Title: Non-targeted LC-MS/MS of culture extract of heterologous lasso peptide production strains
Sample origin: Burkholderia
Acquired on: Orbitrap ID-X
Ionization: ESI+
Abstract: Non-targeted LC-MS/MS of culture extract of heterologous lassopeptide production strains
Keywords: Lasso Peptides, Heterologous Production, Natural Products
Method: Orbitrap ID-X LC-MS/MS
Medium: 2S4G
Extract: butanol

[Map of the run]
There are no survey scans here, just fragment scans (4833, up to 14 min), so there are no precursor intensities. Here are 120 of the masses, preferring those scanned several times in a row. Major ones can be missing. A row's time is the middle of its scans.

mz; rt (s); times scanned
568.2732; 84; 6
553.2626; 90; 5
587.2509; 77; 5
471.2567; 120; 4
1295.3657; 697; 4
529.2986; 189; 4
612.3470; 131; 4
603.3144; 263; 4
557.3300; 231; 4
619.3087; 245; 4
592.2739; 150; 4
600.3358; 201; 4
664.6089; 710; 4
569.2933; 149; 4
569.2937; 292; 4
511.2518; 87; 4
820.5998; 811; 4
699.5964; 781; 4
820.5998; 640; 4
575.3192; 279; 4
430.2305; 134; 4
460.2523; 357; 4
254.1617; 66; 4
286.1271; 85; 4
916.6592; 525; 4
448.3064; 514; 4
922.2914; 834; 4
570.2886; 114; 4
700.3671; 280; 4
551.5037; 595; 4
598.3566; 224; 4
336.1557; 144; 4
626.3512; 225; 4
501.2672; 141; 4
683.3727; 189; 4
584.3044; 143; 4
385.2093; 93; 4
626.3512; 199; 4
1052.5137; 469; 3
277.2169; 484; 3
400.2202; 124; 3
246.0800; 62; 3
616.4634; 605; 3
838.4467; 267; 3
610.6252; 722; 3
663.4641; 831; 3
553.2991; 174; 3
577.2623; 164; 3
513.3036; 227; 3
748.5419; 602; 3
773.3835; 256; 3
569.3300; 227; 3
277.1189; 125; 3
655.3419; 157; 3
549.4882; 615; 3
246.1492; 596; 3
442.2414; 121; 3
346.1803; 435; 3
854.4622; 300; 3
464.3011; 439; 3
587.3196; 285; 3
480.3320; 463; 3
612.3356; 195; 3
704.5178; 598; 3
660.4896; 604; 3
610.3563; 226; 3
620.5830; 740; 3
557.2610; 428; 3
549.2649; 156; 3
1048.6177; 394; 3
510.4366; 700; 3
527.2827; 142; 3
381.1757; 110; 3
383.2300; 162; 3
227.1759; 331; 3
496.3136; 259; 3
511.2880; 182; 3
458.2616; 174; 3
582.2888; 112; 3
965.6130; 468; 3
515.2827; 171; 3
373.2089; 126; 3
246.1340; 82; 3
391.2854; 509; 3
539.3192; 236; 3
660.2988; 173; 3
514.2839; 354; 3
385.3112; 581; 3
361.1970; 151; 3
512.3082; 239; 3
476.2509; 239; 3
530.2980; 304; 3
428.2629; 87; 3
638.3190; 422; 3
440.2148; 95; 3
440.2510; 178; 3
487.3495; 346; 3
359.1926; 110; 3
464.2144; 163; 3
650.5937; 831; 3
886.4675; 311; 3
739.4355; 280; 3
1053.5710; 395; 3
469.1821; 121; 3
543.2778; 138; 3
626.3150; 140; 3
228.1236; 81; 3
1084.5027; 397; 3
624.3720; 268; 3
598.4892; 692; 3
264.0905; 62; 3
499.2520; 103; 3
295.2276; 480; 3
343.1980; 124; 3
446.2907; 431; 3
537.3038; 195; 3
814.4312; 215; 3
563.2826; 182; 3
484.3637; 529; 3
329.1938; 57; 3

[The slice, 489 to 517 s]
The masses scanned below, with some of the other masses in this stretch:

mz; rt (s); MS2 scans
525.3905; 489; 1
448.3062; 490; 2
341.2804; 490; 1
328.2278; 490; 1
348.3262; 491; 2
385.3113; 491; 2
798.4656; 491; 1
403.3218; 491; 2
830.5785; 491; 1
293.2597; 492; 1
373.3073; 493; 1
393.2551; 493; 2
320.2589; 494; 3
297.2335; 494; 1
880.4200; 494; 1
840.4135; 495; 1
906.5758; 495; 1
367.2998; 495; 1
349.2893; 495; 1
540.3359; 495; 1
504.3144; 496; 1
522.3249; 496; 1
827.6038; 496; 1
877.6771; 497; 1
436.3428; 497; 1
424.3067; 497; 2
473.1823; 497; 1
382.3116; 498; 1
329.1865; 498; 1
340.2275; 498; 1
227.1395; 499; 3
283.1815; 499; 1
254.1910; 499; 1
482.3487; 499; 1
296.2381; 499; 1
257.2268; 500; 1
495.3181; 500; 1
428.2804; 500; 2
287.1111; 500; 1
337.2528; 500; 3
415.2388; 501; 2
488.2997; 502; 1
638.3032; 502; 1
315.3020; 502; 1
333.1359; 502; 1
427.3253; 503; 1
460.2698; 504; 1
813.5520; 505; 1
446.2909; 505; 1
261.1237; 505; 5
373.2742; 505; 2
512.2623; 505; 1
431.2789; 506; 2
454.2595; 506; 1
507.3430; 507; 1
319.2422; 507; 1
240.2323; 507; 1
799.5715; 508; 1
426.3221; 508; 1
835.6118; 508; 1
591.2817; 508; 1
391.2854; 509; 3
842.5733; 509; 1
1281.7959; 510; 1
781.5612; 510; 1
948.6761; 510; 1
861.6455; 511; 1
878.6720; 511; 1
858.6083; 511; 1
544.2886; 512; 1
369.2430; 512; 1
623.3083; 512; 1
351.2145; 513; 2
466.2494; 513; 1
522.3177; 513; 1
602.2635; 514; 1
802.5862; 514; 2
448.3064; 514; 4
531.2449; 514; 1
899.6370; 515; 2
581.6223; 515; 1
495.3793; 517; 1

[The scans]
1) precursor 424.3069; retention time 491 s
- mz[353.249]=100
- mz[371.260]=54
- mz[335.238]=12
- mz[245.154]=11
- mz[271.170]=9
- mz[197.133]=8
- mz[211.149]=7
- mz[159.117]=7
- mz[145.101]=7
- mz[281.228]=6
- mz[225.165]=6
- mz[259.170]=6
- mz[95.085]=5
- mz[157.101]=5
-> Tentatively 3-Dehydrocholic acid, CC(CCC(=O)O)C1CCC2C3C(O)CC4CC(=O)CCC4(C)C3CC(O)C12C (C24H38O5, [M+NH4]+). Class: Steroids and steroid derivatives.
Peak formulas, by exact mass:
- 95.085 = C7H11+
- 145.101 = C11H13+
- 157.101 = C12H13+
- 159.117 = C12H15+
- 197.133 = C15H17+
- 211.149 = C16H19+
- 225.165 = C17H21+
- 281.228 = C21H29+
- 335.238 = C24H31O+
- 353.249 = C24H33O2+
Ranked candidates for C24H38O5 [M+NH4]+:
- 3-Dehydrocholic acid, CC(CCC(=O)O)C1CCC2C3C(O)CC4CC(=O)CCC4(C)C3CC(O)C12C 0.51
- 6alpha,7alpha-Dihydroxy-3-oxo-5beta-cholan-24-oic Acid, CC(CCC(=O)O)C1CCC2C3C(O)C(O)C4CC(=O)CCC4(C)C3CCC12C 0.06
- 6beta,12alpha-Dihydroxy-3-oxo-5beta-cholan-24-oic Acid, CC(CCC(=O)O)C1CCC2C3CC(O)C4CC(=O)CCC4(C)C3CC(O)C12C 0.05
- CC(CCC(=O)O)C1CCC2C3CCC4CC(O)CC(=O)C4(C)C3CC(O)C12C 0.05
- not listed 0.33

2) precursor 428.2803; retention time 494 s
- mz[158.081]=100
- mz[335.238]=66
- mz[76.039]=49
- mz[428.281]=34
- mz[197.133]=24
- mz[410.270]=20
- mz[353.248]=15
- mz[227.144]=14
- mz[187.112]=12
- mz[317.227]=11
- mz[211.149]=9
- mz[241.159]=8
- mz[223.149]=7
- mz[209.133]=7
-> Tentatively 7-oxo-glycodeoxycholate, CC(CCC(=O)NCC(=O)O)C1CCC2C3C(=O)CC4CC(O)CCC4(C)C3CC(O)C12C or a related isomer (C26H41NO6, [M+H-2H2O]+). Class: Steroids and steroid derivatives.
Peak formulas, by exact mass:
- 76.039 = C2H6NO2+
- 158.081 = C7H12NO3+
- 187.112 = C13H15O+
- 197.133 = C15H17+
- 209.133 = C16H17+
- 211.149 = C16H19+
- 223.149 = C17H19+
- 227.144 = C16H19O+
- 241.159 = C17H21O+
- 317.227 = C24H29+
- 335.238 = C24H31O+ (C2H7NO3 lost)
- 353.248 = C24H33O2+ (C2H5NO2 lost)
- 410.270 = C26H36NO3+ (H2O lost)
- 428.281 = C26H38NO4+ (precursor)
Ranked candidates for C26H41NO6 [M+H-2H2O]+:
- 7-oxo-glycodeoxycholate, CC(CCC(=O)NCC(=O)O)C1CCC2C3C(=O)CC4CC(O)CCC4(C)C3CC(O)C12C 0.27
- not listed 0.73

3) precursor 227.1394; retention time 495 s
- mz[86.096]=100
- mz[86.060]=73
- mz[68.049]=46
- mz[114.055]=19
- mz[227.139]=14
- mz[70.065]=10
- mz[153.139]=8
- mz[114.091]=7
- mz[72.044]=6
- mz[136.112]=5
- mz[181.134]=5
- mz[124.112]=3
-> [M+H]+ of cyclo(L-Leu-L-4-Hyp) (C11H18N2O3); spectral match. CC(C)CC1NC(=O)C2CC(O)CN2C1=O Regioisomers cannot be ruled out by MS2.
Peak formulas, by exact mass:
- 68.049 = C4H6N+
- 70.065 = C4H8N+
- 72.044 = C3H6NO+
- 86.060 = C4H8NO+
- 86.096 = C5H12N+
- 114.055 = C5H8NO2+
- 114.091 = C6H12NO+
- 124.112 = C8H14N+
- 136.112 = C9H14N+ (C2H5NO3 lost)
- 153.139 = C9H17N2+ (C2H2O3 lost)
- 181.134 = C10H17N2O+ (CH2O2 lost)
- 227.139 = C11H19N2O3+ (precursor)

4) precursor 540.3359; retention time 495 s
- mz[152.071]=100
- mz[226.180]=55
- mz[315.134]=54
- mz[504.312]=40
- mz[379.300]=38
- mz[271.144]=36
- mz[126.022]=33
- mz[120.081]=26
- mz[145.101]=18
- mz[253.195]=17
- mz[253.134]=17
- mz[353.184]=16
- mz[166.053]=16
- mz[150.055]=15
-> Tentatively CC(CCCC(C)C1CCC2C3C(O)CC4CC(O)CCC4(C)C3CC(O)C12C)C(=O)NCCS(=O)(=O)O or a related isomer (C29H51NO7S, [M+H-H2O]+). Class: Steroids and steroid derivatives.
Peak formulas, by exact mass:
- 120.081 = C8H10N+
- 126.022 = C2H8NO3S+
- 145.101 = C11H13+
- 150.055 = C8H8NO2+
- 152.071 = C8H10NO2+
- 166.053 = C5H12NO3S+
- 226.180 = C13H24NO2+
- 253.195 = C19H25+
- 353.184 = C18H27NO6+•
- 379.300 = C27H39O+
- 504.312 = C29H46NO4S+ (2 H2O lost)

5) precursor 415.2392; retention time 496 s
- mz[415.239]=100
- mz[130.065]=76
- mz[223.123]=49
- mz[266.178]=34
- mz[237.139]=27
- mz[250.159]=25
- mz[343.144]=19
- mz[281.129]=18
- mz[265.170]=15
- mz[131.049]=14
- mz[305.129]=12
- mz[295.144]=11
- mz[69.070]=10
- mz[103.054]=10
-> Fragments with one fitting formula: 130.065 C9H8N+, 103.054 C8H7+, 69.070 C5H9+. Formula candidates: C27H31N2O2+, score 0.33.

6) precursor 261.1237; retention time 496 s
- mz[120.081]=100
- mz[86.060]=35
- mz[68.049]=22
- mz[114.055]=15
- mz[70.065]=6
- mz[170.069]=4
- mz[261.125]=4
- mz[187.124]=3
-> Likely formula C14H16N2O3 ([M+H]+, ion C14H17N2O3+).
Peak formulas, by exact mass:
- 68.049 = C4H6N+
- 70.065 = C4H8N+
- 86.060 = C4H8NO+
- 114.055 = C5H8NO2+
- 120.081 = C8H10N+
- 261.125 = C14H17N2O3+ (precursor)

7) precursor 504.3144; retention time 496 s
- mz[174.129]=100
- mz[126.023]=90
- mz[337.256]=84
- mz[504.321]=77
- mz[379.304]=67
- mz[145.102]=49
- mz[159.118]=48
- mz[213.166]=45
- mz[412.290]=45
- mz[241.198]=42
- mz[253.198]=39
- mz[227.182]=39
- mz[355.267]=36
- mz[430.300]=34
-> Not annotated.

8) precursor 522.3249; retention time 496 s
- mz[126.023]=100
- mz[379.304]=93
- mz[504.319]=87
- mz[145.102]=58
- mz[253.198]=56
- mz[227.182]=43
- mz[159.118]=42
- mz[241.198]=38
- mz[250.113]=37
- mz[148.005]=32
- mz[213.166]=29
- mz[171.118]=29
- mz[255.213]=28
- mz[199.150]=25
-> Elutes with scan 4, and the two masses fit one molecule, C29H51NO7S, as [M+H-H2O]+ there and [M+H-2H2O]+ here. That would make the ion C29H48NO5S+.
Peak formulas, by exact mass:
- 126.023 = C2H8NO3S+
- 213.166 = C13H25S+
- 241.198 = C15H29S+
- 253.198 = C16H29S+
- 255.213 = C16H31S+
- 379.304 = C24H43OS+

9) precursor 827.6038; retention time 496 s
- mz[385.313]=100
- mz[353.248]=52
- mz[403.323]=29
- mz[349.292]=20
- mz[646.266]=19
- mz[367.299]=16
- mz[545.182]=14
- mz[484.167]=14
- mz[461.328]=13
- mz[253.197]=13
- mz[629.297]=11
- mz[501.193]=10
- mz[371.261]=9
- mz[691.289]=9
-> Unassigned.

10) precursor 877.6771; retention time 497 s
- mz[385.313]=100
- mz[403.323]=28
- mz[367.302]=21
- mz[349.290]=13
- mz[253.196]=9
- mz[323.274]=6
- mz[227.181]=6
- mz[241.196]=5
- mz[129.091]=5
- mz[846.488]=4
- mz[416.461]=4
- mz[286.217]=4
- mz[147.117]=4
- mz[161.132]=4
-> Tentative composition C52H93O10+. This ion alone may not settle the call.

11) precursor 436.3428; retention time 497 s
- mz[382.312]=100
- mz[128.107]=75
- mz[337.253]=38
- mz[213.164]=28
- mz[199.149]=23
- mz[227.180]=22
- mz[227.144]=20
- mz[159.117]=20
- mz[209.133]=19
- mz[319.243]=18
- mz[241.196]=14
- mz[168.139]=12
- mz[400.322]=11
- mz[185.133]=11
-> Likely formula C26H45NO4 ([M+H]+, ion C26H46NO4+). Class: Steroids and steroid derivatives.
Peak formulas, by exact mass:
- 128.107 = C7H14NO+
- 159.117 = C12H15+
- 168.139 = C10H18NO+
- 185.133 = C14H17+
- 199.149 = C15H19+
- 209.133 = C16H17+
- 213.164 = C16H21+
- 227.144 = C16H19O+
- 227.180 = C17H23+
- 319.243 = C24H31+
- 337.253 = C24H33O+
- 382.312 = C26H40NO+ (3 H2O lost)
- 400.322 = C26H42NO2+ (2 H2O lost)

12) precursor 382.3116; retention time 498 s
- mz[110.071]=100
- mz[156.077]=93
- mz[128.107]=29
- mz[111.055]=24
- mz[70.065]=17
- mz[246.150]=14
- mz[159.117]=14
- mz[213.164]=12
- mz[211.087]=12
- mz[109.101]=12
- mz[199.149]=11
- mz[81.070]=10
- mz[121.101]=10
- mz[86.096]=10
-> Fragments with one fitting formula: 159.117 C12H15+, 156.077 C6H10N3O2+, 128.107 C7H14NO+, 121.101 C9H13+, 111.055 C5H7N2O+, 110.071 C5H8N3+, 109.101 C8H13+, 86.096 C5H12N+, 81.070 C6H9+, 70.065 C4H8N+.

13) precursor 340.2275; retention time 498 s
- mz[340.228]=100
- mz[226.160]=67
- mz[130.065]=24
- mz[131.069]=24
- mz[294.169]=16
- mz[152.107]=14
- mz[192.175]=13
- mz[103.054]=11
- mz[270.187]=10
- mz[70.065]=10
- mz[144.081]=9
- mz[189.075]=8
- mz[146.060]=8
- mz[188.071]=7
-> Tentative composition C22H30NO2+.
Peak formulas, by exact mass:
- 70.065 = C4H8N+
- 103.054 = C8H7+
- 130.065 = C9H8N+
- 144.081 = C10H10N+
- 146.060 = C9H8NO+
- 152.107 = C9H14NO+
- 188.071 = C11H10NO2+
- 192.175 = C13H22N+
- 226.160 = C16H20N+
- 340.228 = C22H30NO2+ (precursor)

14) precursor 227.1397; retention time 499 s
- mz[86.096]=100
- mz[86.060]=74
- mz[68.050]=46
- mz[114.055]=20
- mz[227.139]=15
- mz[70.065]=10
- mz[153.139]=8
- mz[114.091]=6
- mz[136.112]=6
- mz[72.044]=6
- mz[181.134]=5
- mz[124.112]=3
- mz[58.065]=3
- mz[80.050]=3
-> Putatively cyclo(L-Leu-L-4-Hyp) (C11H18N2O3, [M+H]+): O=C1C(CC(C)C)NC(=O)C2CC(O)CN12 No standard was run, so an isomer is possible. Compound class: Organic acids and derivatives > Carboxylic acids and derivatives.
Peak formulas, by exact mass:
- 58.065 = C3H8N+
- 68.050 = C4H6N+
- 70.065 = C4H8N+
- 72.044 = C3H6NO+
- 80.050 = C5H6N+
- 86.060 = C4H8NO+
- 86.096 = C5H12N+
- 114.055 = C5H8NO2+
- 114.091 = C6H12NO+
- 124.112 = C8H14N+
- 136.112 = C9H14N+ (C2H5NO3 lost)
- 153.139 = C9H17N2+ (C2H2O3 lost)
- 181.134 = C10H17N2O+ (CH2O2 lost)
- 227.139 = C11H19N2O3+ (precursor)

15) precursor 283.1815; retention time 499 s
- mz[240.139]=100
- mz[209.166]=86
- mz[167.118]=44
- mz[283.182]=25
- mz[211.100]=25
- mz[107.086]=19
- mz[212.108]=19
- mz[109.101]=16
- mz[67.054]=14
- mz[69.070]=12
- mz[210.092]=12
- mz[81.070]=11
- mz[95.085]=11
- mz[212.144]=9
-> Tentative composition C18H23N2O+.
Peak formulas, by exact mass:
- 67.054 = C5H7+
- 69.070 = C5H9+
- 81.070 = C6H9+
- 95.085 = C7H11+
- 107.086 = C8H11+
- 109.101 = C8H13+
- 167.118 = C9H15N2O+
- 210.092 = C14H12NO+ (C4H11N lost)
- 211.100 = C14H13NO+•
- 212.108 = C14H14NO+ (C4H9N lost)
- 212.144 = C15H18N+ (C3H5NO lost)
- 240.139 = C16H18NO+ (C2H5N lost)
- 283.182 = C18H23N2O+ (precursor)

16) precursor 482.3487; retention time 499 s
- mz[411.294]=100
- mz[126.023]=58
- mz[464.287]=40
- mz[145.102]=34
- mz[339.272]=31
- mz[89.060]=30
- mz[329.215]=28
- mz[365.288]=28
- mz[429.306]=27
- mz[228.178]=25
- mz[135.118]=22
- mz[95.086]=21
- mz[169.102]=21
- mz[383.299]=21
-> Fragments with one fitting formula: 95.086 C7H11+, 89.060 C4H9O2+.

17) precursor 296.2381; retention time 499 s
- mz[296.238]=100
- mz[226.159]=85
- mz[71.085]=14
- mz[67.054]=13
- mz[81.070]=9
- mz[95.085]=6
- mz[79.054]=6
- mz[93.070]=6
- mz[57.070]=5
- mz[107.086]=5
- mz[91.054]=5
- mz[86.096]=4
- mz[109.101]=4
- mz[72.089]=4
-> Tentative composition C21H30N+.
Peak formulas, by exact mass:
- 57.070 = C4H9+
- 67.054 = C5H7+
- 71.085 = C5H11+
- 79.054 = C6H7+
- 81.070 = C6H9+
- 86.096 = C5H12N+
- 91.054 = C7H7+
- 93.070 = C7H9+
- 95.085 = C7H11+
- 107.086 = C8H11+
- 109.101 = C8H13+
- 226.159 = C16H20N+ (C5H10 lost)
- 296.238 = C21H30N+ (precursor)
Ranked candidates for C21H29N [M+H]+:
- CC(=C=CC(C)(C)C=Nc1ccc(C)cc1)CCC=C(C)C 0.19
- CC12CCCCC1=CCC1C2CCC2(C)C(=CC#N)CCC12 0.13
- not listed 0.68

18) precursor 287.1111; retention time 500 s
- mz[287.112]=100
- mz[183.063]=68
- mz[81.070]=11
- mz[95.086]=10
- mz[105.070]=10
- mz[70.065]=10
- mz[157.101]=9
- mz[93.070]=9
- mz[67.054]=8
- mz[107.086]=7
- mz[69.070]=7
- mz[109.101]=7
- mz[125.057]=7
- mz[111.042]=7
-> Precursor loses C6H10O5 to 125.057. Fragments with one fitting formula: 157.101 C12H13+, 109.101 C8H13+, 107.086 C8H11+, 105.070 C8H9+, 95.086 C7H11+, 93.070 C7H9+, 81.070 C6H9+, 70.065 C4H8N+, 69.070 C5H9+, 67.054 C5H7+.

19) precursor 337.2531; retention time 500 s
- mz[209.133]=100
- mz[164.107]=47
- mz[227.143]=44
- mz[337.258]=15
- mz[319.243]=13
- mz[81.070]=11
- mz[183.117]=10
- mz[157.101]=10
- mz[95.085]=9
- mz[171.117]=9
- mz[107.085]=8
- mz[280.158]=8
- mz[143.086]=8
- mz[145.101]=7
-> Tentative composition C24H33O+.
Peak formulas, by exact mass:
- 81.070 = C6H9+
- 95.085 = C7H11+
- 107.085 = C8H11+
- 143.086 = C11H11+
- 145.101 = C11H13+
- 157.101 = C12H13+
- 171.117 = C13H15+
- 183.117 = C14H15+
- 209.133 = C16H17+
- 227.143 = C16H19O+
- 319.243 = C24H31+ (H2O lost)

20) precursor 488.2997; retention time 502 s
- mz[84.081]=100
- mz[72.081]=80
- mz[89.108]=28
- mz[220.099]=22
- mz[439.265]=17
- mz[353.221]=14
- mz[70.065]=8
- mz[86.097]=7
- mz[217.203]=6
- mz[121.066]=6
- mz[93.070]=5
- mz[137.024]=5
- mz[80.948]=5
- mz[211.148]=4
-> Fragments with one fitting formula: 93.070 C7H9+, 89.108 C4H13N2+, 86.097 C5H12N+, 84.081 C5H10N+, 72.081 C4H10N+, 70.065 C4H8N+.

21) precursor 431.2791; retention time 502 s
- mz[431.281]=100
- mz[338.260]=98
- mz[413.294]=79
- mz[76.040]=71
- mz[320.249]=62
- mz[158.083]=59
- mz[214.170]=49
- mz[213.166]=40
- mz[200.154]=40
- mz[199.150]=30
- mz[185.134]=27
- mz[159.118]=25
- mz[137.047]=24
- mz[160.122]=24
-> Fragments with one fitting formula: 76.040 C2H6NO2+.

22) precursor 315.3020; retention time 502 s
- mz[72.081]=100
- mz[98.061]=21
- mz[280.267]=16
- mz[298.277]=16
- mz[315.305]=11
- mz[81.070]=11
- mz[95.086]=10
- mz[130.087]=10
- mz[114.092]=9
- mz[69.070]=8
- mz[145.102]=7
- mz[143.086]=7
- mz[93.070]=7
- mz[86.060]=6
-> Likely formula C18H38N2O2 ([M+H]+, ion C18H39N2O2+). Class: Fatty Acyls.
Peak formulas, by exact mass:
- 69.070 = C5H9+
- 72.081 = C4H10N+
- 81.070 = C6H9+
- 86.060 = C4H8NO+
- 93.070 = C7H9+
- 95.086 = C7H11+
- 98.061 = C5H8NO+
- 114.092 = C6H12NO+
- 145.102 = C11H13+

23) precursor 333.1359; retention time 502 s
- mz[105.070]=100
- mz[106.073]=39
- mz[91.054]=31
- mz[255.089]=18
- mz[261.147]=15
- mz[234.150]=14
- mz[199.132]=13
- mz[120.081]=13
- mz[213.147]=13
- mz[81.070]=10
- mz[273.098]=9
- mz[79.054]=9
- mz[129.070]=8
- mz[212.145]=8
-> Precursor loses C6H6 to 255.089. Fragments with one fitting formula: 129.070 C10H9+, 120.081 C8H10N+, 105.070 C8H9+, 91.054 C7H7+, 81.070 C6H9+, 79.054 C6H7+. Formula candidates: C18H22ClN2O2+, score 0.09.

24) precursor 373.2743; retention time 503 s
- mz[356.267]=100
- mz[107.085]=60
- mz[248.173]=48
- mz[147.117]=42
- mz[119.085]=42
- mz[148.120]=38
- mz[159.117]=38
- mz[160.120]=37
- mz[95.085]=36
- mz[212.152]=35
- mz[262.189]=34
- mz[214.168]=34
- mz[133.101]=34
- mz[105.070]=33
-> Tentative composition C24H37O3+. Much of the strong signal is not assigned to this ion.

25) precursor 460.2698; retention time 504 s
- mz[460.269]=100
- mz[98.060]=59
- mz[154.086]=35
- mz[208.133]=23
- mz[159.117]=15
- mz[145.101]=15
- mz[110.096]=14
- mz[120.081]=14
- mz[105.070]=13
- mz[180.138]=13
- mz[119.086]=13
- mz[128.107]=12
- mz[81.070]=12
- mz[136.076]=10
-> The ion is C26H38NO6+.
Peak formulas, by exact mass:
- 81.070 = C6H9+
- 98.060 = C5H8NO+
- 105.070 = C8H9+
- 110.096 = C7H12N+
- 119.086 = C9H11+
- 120.081 = C8H10N+
- 128.107 = C7H14NO+
- 136.076 = C8H10NO+
- 145.101 = C11H13+
- 154.086 = C8H12NO2+
- 159.117 = C12H15+
- 180.138 = C11H18NO+
- 208.133 = C12H18NO2+
- 460.269 = C26H38NO6+ (precursor)

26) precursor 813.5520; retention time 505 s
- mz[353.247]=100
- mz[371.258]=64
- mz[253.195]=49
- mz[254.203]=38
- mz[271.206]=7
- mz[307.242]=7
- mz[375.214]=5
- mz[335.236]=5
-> Likely 3-Dehydrocholic acid, CC(CCC(=O)O)C1CCC2C3C(O)CC4CC(=O)CCC4(C)C3CC(O)C12C or a close isomer (C24H38O5, [2M+H]+). Class: Steroids and steroid derivatives. This ion alone may not settle the call.
Peak formulas, by exact mass:
- 253.195 = C19H25+
- 254.203 = C19H26+•
- 271.206 = C19H27O+
- 307.242 = C23H31+
- 353.247 = C24H33O2+
- 371.258 = C24H35O3+

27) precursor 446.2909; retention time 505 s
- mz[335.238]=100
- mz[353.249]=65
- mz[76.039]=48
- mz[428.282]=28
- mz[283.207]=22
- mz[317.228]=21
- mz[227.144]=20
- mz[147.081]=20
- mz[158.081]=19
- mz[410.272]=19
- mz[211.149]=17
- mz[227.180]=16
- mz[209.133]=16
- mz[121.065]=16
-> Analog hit: glycocholic acid | CC(CCC(O)=NCC(=O)O)C1CCC2C3C(O)CC4CC(O)CCC4(C)C3CC(O)C12C | [M+H-2H2O]+ | delta +15.9949 | +O. 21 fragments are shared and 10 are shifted. Ion formula C26H40NO5+. The scaffold is a hypothesis.
Peak formulas, by exact mass:
- 76.039 = C2H6NO2+
- 121.065 = C8H9O+
- 147.081 = C10H11O+
- 158.081 = C7H12NO3+
- 209.133 = C16H17+
- 211.149 = C16H19+
- 227.144 = C16H19O+
- 227.180 = C17H23+
- 335.238 = C24H31O+
- 353.249 = C24H33O2+ (C2H7NO3 lost)

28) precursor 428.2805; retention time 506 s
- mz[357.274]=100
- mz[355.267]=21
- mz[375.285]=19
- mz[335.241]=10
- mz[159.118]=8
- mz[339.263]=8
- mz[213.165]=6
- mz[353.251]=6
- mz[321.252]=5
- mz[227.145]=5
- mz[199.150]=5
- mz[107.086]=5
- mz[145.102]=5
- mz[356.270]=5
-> Tentative composition C26H38NO4+. A better scan would help confirm this. Much of the strong signal is not assigned to this ion.

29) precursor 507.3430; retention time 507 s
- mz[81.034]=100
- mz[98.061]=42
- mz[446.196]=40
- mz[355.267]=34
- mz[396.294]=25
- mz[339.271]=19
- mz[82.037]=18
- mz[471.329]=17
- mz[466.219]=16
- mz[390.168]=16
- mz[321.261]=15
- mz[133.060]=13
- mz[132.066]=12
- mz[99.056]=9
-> Tentative composition C28H47N2O6+.

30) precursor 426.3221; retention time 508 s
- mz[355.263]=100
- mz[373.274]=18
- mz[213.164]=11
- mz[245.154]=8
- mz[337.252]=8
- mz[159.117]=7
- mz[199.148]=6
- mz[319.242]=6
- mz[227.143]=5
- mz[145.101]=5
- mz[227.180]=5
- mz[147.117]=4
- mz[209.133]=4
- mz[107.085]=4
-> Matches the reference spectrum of cholic acid. Formula C24H40O5, ion [M+NH4]+, structure CC(CCC(=O)O)C1CCC2C3C(O)CC4CC(O)CCC4(C)C3CC(O)C12C.
Peak formulas, by exact mass:
- 107.085 = C8H11+
- 145.101 = C11H13+
- 147.117 = C11H15+
- 159.117 = C12H15+
- 199.148 = C15H19+
- 213.164 = C16H21+
- 227.143 = C16H19O+
- 227.180 = C17H23+
- 337.252 = C24H33O+
- 355.263 = C24H35O2+
- 373.274 = C24H37O3+ (2 H2O + NH3 lost)

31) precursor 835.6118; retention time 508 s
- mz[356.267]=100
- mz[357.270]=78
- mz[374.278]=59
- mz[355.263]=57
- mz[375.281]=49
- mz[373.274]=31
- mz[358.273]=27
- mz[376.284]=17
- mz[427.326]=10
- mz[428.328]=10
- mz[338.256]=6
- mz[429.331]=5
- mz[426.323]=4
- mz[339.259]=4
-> Tentative composition C48H84NO10+. What was isolated is the M+1 isotope of that ion.

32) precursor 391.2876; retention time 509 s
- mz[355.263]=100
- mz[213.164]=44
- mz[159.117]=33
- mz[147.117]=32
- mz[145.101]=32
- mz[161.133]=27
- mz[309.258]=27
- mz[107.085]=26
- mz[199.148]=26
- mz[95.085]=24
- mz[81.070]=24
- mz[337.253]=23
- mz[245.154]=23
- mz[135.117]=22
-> Fragments with one fitting formula: 161.133 C12H17+, 159.117 C12H15+, 147.117 C11H15+, 145.101 C11H13+, 135.117 C10H15+, 107.085 C8H11+, 95.085 C7H11+, 81.070 C6H9+.

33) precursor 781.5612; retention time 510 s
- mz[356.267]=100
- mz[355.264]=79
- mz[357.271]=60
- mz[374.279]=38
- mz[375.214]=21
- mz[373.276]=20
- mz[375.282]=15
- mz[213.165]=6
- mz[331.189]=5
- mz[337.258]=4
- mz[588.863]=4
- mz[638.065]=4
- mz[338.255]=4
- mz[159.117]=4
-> Tentative composition C48H77O8+. The call may need more than this one scan. Much of the strong signal is not assigned to this ion.

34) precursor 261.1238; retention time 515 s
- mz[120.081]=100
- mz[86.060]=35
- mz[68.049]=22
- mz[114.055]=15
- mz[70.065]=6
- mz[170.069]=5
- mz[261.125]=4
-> Likely formula C14H16N2O3 ([M+H]+, ion C14H17N2O3+). Class: Carboxylic acids and derivatives.
Peak formulas, by exact mass:
- 68.049 = C4H6N+
- 70.065 = C4H8N+
- 86.060 = C4H8NO+
- 114.055 = C5H8NO2+
- 120.081 = C8H10N+
- 261.125 = C14H17N2O3+ (precursor)

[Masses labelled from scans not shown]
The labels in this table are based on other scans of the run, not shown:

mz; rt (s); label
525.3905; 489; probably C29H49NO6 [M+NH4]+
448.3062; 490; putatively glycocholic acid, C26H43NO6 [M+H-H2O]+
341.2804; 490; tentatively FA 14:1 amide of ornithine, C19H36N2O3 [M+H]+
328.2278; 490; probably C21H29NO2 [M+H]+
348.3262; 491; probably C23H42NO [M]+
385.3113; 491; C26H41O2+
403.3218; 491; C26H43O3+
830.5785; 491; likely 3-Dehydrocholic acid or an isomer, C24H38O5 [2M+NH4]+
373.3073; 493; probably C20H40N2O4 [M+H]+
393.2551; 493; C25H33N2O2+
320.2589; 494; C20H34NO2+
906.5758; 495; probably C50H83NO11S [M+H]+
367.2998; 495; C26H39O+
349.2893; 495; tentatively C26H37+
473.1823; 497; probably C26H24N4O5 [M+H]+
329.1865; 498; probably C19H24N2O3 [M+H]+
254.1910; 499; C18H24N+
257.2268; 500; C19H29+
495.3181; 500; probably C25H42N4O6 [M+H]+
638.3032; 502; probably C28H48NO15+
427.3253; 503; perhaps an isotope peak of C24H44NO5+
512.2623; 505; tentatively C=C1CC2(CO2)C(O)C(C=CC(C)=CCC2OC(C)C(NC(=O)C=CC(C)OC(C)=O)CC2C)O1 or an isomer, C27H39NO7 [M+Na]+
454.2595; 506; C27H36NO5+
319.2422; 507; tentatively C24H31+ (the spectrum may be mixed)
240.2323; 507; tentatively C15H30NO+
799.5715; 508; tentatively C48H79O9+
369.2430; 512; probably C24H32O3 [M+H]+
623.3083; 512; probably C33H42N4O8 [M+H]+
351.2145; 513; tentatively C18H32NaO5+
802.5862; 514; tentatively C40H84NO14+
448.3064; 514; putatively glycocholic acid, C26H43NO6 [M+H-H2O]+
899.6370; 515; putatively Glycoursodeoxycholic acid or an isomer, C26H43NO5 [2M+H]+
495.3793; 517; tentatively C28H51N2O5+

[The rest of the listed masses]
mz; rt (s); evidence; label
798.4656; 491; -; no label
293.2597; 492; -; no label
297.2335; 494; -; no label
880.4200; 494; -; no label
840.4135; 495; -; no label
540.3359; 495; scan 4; tentatively CC(CCCC(C)C1CCC2C3C(O)CC4CC(O)CCC4(C)C3CC(O)C12C)C(=O)NCCS(=O)(=O)O or an isomer, C29H51NO7S [M+H-H2O]+
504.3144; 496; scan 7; no label
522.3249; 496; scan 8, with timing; probably [M+H-2H2O]+ of the molecule that gives 540.3359 (C29H51NO7S)
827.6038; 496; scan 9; no label
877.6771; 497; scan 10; tentatively C52H93O10+
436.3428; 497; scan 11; probably C26H45NO4 [M+H]+
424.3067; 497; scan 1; tentatively 3-Dehydrocholic acid, C24H38O5 [M+NH4]+
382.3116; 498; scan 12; no label
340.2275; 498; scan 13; tentatively C22H30NO2+
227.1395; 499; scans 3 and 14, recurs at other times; putatively cyclo(L-Leu-L-4-Hyp) or an isomer, C11H18N2O3 [M+H]+ (perhaps background, or a peak's tail)
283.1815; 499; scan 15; tentatively C18H23N2O+
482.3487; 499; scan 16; no label
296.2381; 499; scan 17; tentatively C21H30N+
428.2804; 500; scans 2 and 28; tentatively 7-oxo-glycodeoxycholate or an isomer, C26H41NO6 [M+H-2H2O]+
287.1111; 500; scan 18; no label
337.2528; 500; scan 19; tentatively C24H33O+
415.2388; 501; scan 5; no label
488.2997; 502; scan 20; no label
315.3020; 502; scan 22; probably C18H38N2O2 [M+H]+
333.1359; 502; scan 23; no label
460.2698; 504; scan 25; C26H38NO6+
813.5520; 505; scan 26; likely 3-Dehydrocholic acid or an isomer, C24H38O5 [2M+H]+
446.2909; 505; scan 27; C26H40NO5+
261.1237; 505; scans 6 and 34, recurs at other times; probably C14H16N2O3 [M+H]+ (perhaps background, or a peak's tail)
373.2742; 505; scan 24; tentatively C24H37O3+ (the spectrum may be mixed)
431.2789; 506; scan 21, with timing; probably [M+Na]+ of the molecule that gives 426.3221 (putatively cholic acid)
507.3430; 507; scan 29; tentatively C28H47N2O6+
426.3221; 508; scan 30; putatively cholic acid, C24H40O5 [M+NH4]+
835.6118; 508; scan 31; perhaps an isotope peak of C48H84NO10+
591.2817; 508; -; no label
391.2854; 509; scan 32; no label
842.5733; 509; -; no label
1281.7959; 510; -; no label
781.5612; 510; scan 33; tentatively C48H77O8+ (the spectrum may be mixed)
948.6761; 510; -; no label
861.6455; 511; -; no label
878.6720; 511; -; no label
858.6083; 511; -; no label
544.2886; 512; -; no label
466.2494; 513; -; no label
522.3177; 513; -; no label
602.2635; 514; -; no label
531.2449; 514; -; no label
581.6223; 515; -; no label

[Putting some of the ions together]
- At 495 s, 2 masses probably come from one molecule, tentatively CC(CCCC(C)C1CCC2C3C(O)CC4CC(O)CCC4(C)C3CC(O)C12C)C(=O)NCCS(=O)(=O)O or an isomer (C29H51NO7S): 540.3359 [M+H-H2O]+ and 522.3249 [M+H-2H2O]+.
- At 508 s, 2 masses probably come from one molecule, putatively cholic acid (C24H40O5): 426.3221 [M+NH4]+ and 431.2789 [M+Na]+.